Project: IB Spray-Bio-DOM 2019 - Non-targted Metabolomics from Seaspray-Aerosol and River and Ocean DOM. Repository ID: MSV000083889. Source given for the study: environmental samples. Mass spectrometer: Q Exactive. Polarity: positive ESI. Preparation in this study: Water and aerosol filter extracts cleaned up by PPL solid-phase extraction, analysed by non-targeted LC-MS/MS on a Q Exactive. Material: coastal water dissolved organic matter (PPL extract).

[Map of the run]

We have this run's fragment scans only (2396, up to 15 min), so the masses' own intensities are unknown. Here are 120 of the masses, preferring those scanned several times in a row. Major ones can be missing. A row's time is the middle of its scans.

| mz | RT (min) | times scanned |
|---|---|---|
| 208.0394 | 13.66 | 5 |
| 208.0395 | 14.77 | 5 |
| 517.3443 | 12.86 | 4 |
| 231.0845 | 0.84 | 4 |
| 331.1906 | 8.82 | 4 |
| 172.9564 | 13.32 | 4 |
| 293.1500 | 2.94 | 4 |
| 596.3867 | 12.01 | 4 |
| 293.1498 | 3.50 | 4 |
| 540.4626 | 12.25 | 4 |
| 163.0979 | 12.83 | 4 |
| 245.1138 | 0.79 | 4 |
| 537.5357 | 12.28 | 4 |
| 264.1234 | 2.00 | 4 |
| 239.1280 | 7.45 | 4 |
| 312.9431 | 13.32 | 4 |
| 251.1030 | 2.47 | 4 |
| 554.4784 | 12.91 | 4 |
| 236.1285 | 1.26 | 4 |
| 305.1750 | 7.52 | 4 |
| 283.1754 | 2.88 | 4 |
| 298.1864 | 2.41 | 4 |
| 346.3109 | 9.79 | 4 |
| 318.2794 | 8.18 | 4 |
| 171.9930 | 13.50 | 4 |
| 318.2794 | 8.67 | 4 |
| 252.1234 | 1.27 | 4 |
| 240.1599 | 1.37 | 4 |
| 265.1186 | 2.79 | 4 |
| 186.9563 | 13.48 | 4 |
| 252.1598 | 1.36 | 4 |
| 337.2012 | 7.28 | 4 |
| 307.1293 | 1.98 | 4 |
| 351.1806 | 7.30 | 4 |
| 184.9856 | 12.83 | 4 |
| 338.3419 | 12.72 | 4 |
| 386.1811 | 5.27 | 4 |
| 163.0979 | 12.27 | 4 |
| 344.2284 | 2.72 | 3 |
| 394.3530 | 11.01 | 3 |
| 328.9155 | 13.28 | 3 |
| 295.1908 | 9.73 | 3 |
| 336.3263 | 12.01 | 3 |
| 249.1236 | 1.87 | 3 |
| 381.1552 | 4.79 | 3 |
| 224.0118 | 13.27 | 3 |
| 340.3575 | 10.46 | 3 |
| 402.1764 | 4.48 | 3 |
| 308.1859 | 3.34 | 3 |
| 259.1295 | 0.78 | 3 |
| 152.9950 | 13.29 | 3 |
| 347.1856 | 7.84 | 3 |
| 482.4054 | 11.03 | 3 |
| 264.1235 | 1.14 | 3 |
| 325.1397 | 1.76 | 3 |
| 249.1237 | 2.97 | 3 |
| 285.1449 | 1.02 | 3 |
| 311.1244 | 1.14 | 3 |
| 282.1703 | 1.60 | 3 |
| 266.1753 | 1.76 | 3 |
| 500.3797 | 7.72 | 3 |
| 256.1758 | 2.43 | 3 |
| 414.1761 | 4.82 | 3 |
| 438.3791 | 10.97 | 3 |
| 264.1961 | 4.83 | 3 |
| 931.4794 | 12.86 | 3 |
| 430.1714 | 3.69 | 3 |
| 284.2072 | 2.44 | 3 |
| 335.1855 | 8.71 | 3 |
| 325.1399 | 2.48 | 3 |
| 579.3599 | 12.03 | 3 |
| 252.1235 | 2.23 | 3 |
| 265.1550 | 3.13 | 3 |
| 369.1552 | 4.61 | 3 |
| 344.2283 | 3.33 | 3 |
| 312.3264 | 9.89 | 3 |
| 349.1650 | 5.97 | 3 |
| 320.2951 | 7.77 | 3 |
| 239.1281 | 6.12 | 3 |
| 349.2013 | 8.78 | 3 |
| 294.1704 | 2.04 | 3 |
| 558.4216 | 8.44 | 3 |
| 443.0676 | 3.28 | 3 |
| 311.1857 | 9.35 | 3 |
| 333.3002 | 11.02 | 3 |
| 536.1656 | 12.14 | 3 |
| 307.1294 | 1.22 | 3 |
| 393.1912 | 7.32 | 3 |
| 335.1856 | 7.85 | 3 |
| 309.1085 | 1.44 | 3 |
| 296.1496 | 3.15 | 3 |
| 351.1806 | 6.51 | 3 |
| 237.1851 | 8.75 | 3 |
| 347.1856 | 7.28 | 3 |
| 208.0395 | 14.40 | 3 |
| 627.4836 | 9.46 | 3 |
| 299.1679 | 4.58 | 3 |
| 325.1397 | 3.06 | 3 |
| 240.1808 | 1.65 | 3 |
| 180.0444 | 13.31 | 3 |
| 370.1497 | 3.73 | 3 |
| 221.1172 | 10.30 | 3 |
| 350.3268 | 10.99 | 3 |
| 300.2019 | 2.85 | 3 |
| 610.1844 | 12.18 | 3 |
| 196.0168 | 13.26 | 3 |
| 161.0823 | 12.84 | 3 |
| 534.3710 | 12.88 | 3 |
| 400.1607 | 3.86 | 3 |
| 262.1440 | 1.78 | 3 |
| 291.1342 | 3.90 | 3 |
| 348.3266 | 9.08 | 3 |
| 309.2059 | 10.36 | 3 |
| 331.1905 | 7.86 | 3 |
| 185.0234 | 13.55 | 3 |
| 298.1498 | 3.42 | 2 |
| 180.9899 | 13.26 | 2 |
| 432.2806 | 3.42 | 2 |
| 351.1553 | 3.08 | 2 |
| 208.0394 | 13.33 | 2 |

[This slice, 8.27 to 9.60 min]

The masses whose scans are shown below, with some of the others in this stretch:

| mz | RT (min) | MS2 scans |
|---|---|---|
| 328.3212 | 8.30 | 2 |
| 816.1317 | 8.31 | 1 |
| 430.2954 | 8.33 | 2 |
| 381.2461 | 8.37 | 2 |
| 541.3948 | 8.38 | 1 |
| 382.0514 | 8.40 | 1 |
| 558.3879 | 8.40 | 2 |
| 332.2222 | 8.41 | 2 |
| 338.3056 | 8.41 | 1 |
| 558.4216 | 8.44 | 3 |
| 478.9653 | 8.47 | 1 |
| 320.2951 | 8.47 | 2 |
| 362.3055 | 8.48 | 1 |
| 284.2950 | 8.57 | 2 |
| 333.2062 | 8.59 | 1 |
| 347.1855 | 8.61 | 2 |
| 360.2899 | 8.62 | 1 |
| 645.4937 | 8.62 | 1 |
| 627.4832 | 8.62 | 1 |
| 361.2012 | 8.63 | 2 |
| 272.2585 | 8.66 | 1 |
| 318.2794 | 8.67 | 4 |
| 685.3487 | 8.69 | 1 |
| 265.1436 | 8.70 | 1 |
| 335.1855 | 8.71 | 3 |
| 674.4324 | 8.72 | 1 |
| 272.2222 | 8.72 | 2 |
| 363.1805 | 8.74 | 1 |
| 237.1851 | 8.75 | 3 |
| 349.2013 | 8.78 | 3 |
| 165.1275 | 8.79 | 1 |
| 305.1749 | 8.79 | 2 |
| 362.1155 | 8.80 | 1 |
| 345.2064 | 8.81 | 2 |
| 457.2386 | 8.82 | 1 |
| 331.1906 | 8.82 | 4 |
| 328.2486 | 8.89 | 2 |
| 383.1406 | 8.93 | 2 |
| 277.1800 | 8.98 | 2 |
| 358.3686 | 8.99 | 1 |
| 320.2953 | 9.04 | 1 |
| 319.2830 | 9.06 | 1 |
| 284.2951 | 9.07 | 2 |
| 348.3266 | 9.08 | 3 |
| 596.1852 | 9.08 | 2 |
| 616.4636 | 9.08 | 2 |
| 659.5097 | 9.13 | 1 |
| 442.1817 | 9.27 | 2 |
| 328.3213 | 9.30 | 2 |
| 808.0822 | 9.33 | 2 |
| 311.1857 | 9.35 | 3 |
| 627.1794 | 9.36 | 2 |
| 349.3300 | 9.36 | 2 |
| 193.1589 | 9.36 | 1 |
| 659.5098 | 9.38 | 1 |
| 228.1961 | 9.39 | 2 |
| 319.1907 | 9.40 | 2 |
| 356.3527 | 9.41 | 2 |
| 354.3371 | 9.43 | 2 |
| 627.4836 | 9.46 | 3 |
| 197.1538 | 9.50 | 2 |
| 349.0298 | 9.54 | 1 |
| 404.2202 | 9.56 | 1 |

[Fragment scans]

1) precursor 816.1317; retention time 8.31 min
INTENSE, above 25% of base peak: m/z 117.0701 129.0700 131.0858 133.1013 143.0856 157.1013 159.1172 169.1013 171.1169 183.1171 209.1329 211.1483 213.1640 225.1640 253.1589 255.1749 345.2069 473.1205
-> By mass alone: 171.1169 C13H15+, 169.1013 C13H13+, 159.1172 C12H15+, 157.1013 C12H13+, 143.0856 C11H11+, 133.1013 C10H13+, 131.0858 C10H11+, 129.0700 C10H9+, 117.0701 C9H9+.

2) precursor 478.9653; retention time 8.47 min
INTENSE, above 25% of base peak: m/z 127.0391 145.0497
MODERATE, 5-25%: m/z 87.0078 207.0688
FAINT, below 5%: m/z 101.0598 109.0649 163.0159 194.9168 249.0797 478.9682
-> By mass alone: 145.0497 C6H9O4+, 127.0391 C6H7O3+, 87.0078 C3H3O3+.

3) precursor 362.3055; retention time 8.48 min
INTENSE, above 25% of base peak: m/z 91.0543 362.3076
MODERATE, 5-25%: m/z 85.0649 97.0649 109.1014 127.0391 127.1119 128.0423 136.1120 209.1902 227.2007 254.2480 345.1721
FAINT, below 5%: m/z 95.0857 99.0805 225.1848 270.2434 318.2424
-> C23H40NO2+; most likely C23H40NO2 as [M]+. No structure assigned.
Peaks:
  85.0649: C5H9O+
  91.0543: C7H7+
  95.0857: C7H11+
  97.0649: C6H9O+
  99.0805: C6H11O+
  109.1014: C8H13+
  127.1119: C8H15O+
  136.1120: C9H14N+
  209.1902: C14H25O+ loss of C9H15NO
  225.1848: C14H25O2+ loss of C9H15N
  227.2007: C14H27O2+ loss of C9H13N
  254.2480: C16H32NO+ loss of C7H8O
  270.2434: C16H32NO2+ loss of C7H8
  318.2424: C20H32NO2+ loss of C3H8
  362.3076: C23H40NO2+ precursor

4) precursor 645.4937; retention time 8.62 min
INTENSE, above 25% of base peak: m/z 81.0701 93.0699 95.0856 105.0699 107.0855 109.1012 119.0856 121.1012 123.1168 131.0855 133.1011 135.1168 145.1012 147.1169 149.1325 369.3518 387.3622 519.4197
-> Best ion formula, uncertain: C36H69O9+. This ion alone may not settle the call.
Peaks:
  81.0701: C6H9+
  93.0699: C7H9+
  95.0856: C7H11+
  105.0699: C8H9+
  107.0855: C8H11+
  109.1012: C8H13+
  119.0856: C9H11+
  121.1012: C9H13+
  123.1168: C9H15+
  131.0855: C10H11+
  133.1011: C10H13+
  135.1168: C10H15+
  145.1012: C11H13+
  147.1169: C11H15+
  149.1325: C11H17+

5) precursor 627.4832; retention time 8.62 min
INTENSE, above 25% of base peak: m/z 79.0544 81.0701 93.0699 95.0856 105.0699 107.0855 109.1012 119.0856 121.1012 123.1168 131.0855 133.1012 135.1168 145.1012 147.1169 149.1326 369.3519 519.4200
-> C36H67O8+; most likely C36H66O8 as [M+H]+. No structure assigned.
Peaks:
  79.0544: C6H7+
  81.0701: C6H9+
  93.0699: C7H9+
  95.0856: C7H11+
  105.0699: C8H9+
  107.0855: C8H11+
  109.1012: C8H13+
  119.0856: C9H11+
  121.1012: C9H13+
  123.1168: C9H15+
  131.0855: C10H11+
  133.1012: C10H13+
  135.1168: C10H15+
  145.1012: C11H13+
  147.1169: C11H15+
  149.1326: C11H17+

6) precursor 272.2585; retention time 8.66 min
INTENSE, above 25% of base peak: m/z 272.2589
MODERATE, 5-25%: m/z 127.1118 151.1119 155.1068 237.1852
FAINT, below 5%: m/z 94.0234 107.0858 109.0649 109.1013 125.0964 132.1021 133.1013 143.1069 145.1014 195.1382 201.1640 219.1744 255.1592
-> C16H34NO2+; most likely C16H33NO2 as [M+H]+. No structure assigned.

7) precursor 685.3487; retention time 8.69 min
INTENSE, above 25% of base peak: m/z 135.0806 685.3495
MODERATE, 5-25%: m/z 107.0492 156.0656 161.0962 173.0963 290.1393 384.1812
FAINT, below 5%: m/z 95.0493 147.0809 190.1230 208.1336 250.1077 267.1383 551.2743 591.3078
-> C40H49N2O8+; most likely C40H48N2O8 as [M+H]+. No structure assigned. Likely class: Benzene and substituted derivatives.
Peaks:
  107.0492: C7H7O+
  135.0806: C9H11O+
  156.0656: C7H10NO3+
  161.0962: C11H13O+
  173.0963: C12H13O+
  290.1393: C16H20NO4+
  384.1812: C22H26NO5+
  685.3495: C40H49N2O8+ precursor
Candidates for C40H48N2O8 [M+H]+, with the chance of each:
  CC(C)(c1ccc(O)cc1)c1ccc(OCC(O)CNC(=O)CCC(=O)NCC(O)COc2ccc(C(C)(C)c3ccc(O)cc3)cc2)cc1 (in silico): 0.22
  none of these: 0.78

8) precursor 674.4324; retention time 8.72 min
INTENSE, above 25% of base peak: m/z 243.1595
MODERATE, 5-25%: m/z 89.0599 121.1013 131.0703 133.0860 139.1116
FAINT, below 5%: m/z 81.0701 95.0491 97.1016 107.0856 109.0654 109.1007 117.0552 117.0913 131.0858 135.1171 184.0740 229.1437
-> C31H64NO14+; most likely C31H60O14 as [M+NH4]+. No structure assigned.
Peaks:
  89.0599: C4H9O2+
  107.0856: C8H11+
  121.1013: C9H13+
  131.0703: C6H11O3+
  133.0860: C6H13O3+
  139.1116: C9H15O+
  243.1595: C13H23O4+

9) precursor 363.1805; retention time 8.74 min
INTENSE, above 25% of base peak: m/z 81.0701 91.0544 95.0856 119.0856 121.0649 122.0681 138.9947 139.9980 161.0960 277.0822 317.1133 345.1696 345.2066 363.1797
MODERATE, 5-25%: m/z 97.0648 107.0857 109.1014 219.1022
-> C20H27O6+; most likely C20H26O6 as [M+H]+. No structure assigned.
Peaks:
  81.0701: C6H9+
  91.0544: C7H7+
  95.0856: C7H11+
  97.0648: C6H9O+
  107.0857: C8H11+
  109.1014: C8H13+
  119.0856: C9H11+
  121.0649: C8H9O+
  161.0960: C11H13O+
  219.1022: C13H15O3+ loss of C7H12O3
  345.1696: C20H25O5+ loss of H2O
  363.1797: C20H27O6+ precursor

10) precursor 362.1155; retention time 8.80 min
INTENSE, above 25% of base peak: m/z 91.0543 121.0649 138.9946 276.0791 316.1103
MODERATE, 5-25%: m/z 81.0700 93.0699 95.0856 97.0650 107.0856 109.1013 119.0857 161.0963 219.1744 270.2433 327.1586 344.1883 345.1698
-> Tentatively bezafibrate, CC(C)(Oc1ccc(CCNC(=O)c2ccc(Cl)cc2)cc1)C(=O)O or a related isomer (C19H20ClNO4, [M+H]+). This ion alone may not settle the call.
Peaks:
  81.0700: C6H9+
  91.0543: C7H7+
  93.0699: C7H9+
  95.0856: C7H11+
  97.0650: C6H9O+
  107.0856: C8H11+
  109.1013: C8H13+
  119.0857: C9H11+
  121.0649: C8H9O+
  138.9946: C7H4ClO+
  161.0963: C11H13O+
  276.0791: C15H15ClNO2+ loss of C4H6O2
  316.1103: C18H19ClNO2+ loss of CH2O2

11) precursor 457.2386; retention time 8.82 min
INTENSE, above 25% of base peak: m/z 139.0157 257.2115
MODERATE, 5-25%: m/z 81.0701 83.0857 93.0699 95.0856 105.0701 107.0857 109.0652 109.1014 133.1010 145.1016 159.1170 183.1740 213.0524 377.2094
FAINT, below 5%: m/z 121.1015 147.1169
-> By mass alone: 159.1170 C12H15+, 145.1016 C11H13+, 133.1010 C10H13+, 109.1014 C8H13+, 109.0652 C7H9O+, 107.0857 C8H11+, 105.0701 C8H9+, 95.0856 C7H11+, 93.0699 C7H9+, 83.0857 C6H11+, 81.0701 C6H9+. Formula candidates: C25H38NaO4S+, score 0.10.

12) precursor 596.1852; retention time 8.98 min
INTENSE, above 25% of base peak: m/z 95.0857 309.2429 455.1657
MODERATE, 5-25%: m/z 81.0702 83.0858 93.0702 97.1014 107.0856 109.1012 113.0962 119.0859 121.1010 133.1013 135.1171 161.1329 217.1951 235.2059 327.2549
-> Losses from the precursor: C2H8NO4P to 455.1657. By mass alone: 161.1329 C12H17+, 135.1171 C10H15+, 133.1013 C10H13+, 121.1010 C9H13+, 119.0859 C9H11+, 113.0962 C7H13O+, 109.1012 C8H13+, 107.0856 C8H11+, 97.1014 C7H13+, 95.0857 C7H11+, 93.0702 C7H9+, 83.0858 C6H11+, 81.0702 C6H9+.

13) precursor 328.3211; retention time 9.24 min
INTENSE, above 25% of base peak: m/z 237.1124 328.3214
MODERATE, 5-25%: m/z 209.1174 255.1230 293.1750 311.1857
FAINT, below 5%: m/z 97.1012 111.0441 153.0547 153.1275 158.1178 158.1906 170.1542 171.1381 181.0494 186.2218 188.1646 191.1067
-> Best ion formula, uncertain: C20H42NO2+.

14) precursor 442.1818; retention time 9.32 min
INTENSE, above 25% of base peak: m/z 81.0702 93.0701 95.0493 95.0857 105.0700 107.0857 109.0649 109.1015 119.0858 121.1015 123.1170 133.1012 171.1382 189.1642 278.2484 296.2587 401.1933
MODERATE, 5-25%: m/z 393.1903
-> By mass alone: 171.1382 C10H19O2+, 133.1012 C10H13+, 123.1170 C9H15+, 121.1015 C9H13+, 119.0858 C9H11+, 109.1015 C8H13+, 109.0649 C7H9O+, 107.0857 C8H11+, 105.0700 C8H9+, 95.0857 C7H11+, 95.0493 C6H7O+, 93.0701 C7H9+, 81.0702 C6H9+.

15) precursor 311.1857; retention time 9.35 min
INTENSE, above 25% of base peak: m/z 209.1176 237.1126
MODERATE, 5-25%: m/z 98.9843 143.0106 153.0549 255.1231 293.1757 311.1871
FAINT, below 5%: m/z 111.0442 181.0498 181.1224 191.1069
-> C17H27O5+; most likely C17H26O5 as [M+H]+. No structure assigned.
Peaks:
  111.0442: C6H7O2+
  153.0549: C8H9O3+ loss of C9H18O2
  181.0498: C9H9O4+ loss of C8H18O
  191.1069: C12H15O2+ loss of C5H12O3
  209.1176: C12H17O3+ loss of C5H10O2
  237.1126: C13H17O4+ loss of C4H10O
  255.1231: C13H19O5+ loss of C4H8
  293.1757: C17H25O4+ loss of H2O
  311.1871: C17H27O5+ precursor

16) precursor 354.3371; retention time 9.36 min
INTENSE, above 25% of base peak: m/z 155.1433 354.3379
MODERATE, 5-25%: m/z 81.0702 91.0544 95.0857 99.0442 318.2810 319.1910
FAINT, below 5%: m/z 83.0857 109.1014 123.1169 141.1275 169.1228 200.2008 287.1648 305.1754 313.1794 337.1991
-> Best ion formula, uncertain: C22H44NO2+. A better scan would help confirm this.
Peaks:
  81.0702: C6H9+
  83.0857: C6H11+
  91.0544: C7H7+
  95.0857: C7H11+
  99.0442: C5H7O2+
  109.1014: C8H13+
  123.1169: C9H15+
  141.1275: C9H17O+
  155.1433: C10H19O+ loss of C12H25NO
  169.1228: C10H17O2+ loss of C12H27N
  200.2008: C12H26NO+ loss of C10H18O
  354.3379: C22H44NO2+ precursor

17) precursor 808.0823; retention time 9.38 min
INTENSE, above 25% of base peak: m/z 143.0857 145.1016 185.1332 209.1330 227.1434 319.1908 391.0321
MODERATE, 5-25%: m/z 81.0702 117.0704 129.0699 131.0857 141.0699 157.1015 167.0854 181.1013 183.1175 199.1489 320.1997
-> By mass alone: 157.1015 C12H13+, 145.1016 C11H13+, 143.0857 C11H11+, 141.0699 C11H9+, 131.0857 C10H11+, 129.0699 C10H9+, 117.0704 C9H9+, 81.0702 C6H9+.

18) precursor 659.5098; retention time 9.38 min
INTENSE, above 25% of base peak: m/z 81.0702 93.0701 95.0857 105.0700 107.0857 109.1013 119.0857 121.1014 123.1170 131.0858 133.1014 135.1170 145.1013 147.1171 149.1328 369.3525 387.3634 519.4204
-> Best ion formula, uncertain: C37H71O9+. This ion alone may not settle the call.
Peaks:
  81.0702: C6H9+
  93.0701: C7H9+
  95.0857: C7H11+
  105.0700: C8H9+
  107.0857: C8H11+
  109.1013: C8H13+
  119.0857: C9H11+
  121.1014: C9H13+
  123.1170: C9H15+
  131.0858: C10H11+
  133.1014: C10H13+
  135.1170: C10H15+
  145.1013: C11H13+
  147.1171: C11H15+
  149.1328: C11H17+

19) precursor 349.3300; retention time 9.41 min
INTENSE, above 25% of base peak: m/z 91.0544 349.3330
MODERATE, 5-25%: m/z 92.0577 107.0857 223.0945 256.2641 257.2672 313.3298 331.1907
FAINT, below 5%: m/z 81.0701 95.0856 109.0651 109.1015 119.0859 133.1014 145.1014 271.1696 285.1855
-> Best ion formula, uncertain: C23H42NO+. What was isolated is the M+1 isotope of that ion.

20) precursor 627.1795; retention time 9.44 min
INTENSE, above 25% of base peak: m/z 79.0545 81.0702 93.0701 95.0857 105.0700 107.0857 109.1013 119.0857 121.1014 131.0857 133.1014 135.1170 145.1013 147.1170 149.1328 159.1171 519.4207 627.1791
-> By mass alone: 159.1171 C12H15+, 149.1328 C11H17+, 147.1170 C11H15+, 145.1013 C11H13+, 135.1170 C10H15+, 133.1014 C10H13+, 131.0857 C10H11+, 121.1014 C9H13+, 119.0857 C9H11+, 109.1013 C8H13+, 107.0857 C8H11+, 105.0700 C8H9+, 95.0857 C7H11+, 93.0701 C7H9+, 81.0702 C6H9+, 79.0545 C6H7+.

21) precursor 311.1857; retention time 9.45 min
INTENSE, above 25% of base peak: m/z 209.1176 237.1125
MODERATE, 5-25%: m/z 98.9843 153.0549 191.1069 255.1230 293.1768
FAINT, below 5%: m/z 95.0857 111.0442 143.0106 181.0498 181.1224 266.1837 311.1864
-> C17H27O5+; most likely C17H26O5 as [M+H]+. No structure assigned.
Peaks:
  111.0442: C6H7O2+
  153.0549: C8H9O3+ loss of C9H18O2
  181.0498: C9H9O4+ loss of C8H18O
  191.1069: C12H15O2+ loss of C5H12O3
  209.1176: C12H17O3+ loss of C5H10O2
  237.1125: C13H17O4+ loss of C4H10O
  255.1230: C13H19O5+ loss of C4H8
  311.1864: C17H27O5+ precursor

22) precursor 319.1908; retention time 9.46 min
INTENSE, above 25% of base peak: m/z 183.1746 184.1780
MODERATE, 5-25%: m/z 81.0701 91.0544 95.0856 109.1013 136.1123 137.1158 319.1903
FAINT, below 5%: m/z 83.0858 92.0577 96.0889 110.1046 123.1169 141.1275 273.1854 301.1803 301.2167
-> Ion formula C19H27O4+; adduct and structure open.

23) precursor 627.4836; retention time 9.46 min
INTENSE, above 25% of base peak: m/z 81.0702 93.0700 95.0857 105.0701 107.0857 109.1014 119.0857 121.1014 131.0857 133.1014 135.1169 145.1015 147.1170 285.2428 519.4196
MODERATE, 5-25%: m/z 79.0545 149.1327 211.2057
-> Best ion formula, uncertain: C36H67O8+.
Peaks:
  79.0545: C6H7+
  81.0702: C6H9+
  93.0700: C7H9+
  95.0857: C7H11+
  105.0701: C8H9+
  107.0857: C8H11+
  109.1014: C8H13+
  119.0857: C9H11+
  121.1014: C9H13+
  131.0857: C10H11+
  133.1014: C10H13+
  135.1169: C10H15+
  145.1015: C11H13+
  147.1170: C11H15+
  149.1327: C11H17+
  211.2057: C14H27O+
  285.2428: C17H33O3+

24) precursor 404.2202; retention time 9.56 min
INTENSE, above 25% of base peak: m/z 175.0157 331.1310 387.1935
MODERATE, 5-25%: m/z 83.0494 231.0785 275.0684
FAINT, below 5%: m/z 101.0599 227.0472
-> Likely metal adduct ion.

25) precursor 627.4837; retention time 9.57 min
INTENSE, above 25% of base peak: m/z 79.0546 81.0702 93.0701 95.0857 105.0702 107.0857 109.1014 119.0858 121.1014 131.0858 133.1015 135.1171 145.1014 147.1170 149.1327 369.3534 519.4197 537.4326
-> C36H67O8+; most likely C36H66O8 as [M+H]+. No structure assigned.
Peaks:
  79.0546: C6H7+
  81.0702: C6H9+
  93.0701: C7H9+
  95.0857: C7H11+
  105.0702: C8H9+
  107.0857: C8H11+
  109.1014: C8H13+
  119.0858: C9H11+
  121.1014: C9H13+
  131.0858: C10H11+
  133.1015: C10H13+
  135.1171: C10H15+
  145.1014: C11H13+
  147.1170: C11H15+
  149.1327: C11H17+

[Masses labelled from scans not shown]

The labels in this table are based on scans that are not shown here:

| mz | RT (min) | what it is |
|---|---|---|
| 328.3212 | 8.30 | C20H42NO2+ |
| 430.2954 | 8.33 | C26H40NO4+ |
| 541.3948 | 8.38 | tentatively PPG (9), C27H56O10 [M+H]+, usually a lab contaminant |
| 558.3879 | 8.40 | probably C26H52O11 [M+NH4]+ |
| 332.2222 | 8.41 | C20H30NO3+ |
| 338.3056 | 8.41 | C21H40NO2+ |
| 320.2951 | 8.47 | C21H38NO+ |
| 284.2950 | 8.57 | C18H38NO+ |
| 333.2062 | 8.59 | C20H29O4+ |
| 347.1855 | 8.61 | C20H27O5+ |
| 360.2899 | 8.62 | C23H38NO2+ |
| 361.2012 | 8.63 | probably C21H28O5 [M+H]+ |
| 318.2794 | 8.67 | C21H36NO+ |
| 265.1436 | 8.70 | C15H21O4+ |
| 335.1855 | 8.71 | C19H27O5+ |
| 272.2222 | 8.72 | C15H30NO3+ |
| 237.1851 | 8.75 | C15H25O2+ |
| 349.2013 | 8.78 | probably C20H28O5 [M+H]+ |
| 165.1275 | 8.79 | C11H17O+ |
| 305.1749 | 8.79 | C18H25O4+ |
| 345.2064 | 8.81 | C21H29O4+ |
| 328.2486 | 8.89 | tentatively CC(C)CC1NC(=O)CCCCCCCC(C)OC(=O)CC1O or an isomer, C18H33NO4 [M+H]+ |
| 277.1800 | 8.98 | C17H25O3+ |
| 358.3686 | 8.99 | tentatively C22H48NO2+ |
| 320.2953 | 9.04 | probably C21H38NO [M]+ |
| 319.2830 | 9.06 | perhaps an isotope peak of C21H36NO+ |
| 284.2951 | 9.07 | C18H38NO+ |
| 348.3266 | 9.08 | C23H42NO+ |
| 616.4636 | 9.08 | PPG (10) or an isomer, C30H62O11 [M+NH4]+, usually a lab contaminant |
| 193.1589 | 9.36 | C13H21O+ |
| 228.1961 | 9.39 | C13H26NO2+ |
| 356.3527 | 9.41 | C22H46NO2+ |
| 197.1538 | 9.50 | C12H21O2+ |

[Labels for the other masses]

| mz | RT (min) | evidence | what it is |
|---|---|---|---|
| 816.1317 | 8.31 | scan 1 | unlabelled |
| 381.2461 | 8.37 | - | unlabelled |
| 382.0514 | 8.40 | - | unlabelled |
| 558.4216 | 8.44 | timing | probably [M+NH4]+ of the molecule that gives 541.3948 (tentatively PPG (9)), usually a lab contaminant |
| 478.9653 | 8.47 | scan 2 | unlabelled |
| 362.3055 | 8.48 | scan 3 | probably C23H40NO2 [M]+ |
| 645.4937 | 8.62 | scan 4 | tentatively C36H69O9+ |
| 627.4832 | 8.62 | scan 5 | probably C36H66O8 [M+H]+ |
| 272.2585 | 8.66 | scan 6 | probably C16H33NO2 [M+H]+ |
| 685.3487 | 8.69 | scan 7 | probably C40H48N2O8 [M+H]+ |
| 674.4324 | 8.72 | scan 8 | probably C31H60O14 [M+NH4]+ |
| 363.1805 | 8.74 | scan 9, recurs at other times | probably C20H26O6 [M+H]+ (perhaps background, or a peak's tail) |
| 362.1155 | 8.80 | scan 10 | tentatively bezafibrate or an isomer, C19H20ClNO4 [M+H]+ |
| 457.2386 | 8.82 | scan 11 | unlabelled |
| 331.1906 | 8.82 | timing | probably [M+H-H2O]+ of the molecule that gives 349.2013 (C20H28O5) |
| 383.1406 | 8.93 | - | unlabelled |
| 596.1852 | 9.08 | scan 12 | unlabelled |
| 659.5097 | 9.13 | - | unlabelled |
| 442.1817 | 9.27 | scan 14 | unlabelled |
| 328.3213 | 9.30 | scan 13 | tentatively C20H42NO2+ |
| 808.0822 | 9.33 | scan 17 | unlabelled |
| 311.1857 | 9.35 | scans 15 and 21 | probably C17H26O5 [M+H]+ |
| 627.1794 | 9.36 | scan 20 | unlabelled |
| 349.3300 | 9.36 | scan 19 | perhaps an isotope peak of C23H42NO+ |
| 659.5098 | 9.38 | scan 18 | tentatively C37H71O9+ |
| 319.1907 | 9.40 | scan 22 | probably C19H27O4+ |
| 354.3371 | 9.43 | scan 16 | tentatively C22H44NO2+ |
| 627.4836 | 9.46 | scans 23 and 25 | probably C36H66O8 [M+H]+ |
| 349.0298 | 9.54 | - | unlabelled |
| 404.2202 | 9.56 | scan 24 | probably a metal adduct ion |

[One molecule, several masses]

- At 8.38 min, 2 masses probably come from one molecule, tentatively PPG (9) (C27H56O10), usually a lab contaminant: 541.3948 [M+H]+ and 558.4216 [M+NH4]+.
- At 8.78 min, 2 masses probably come from one molecule, C20H28O5: 349.2013 [M+H]+ and 331.1906 [M+H-H2O]+.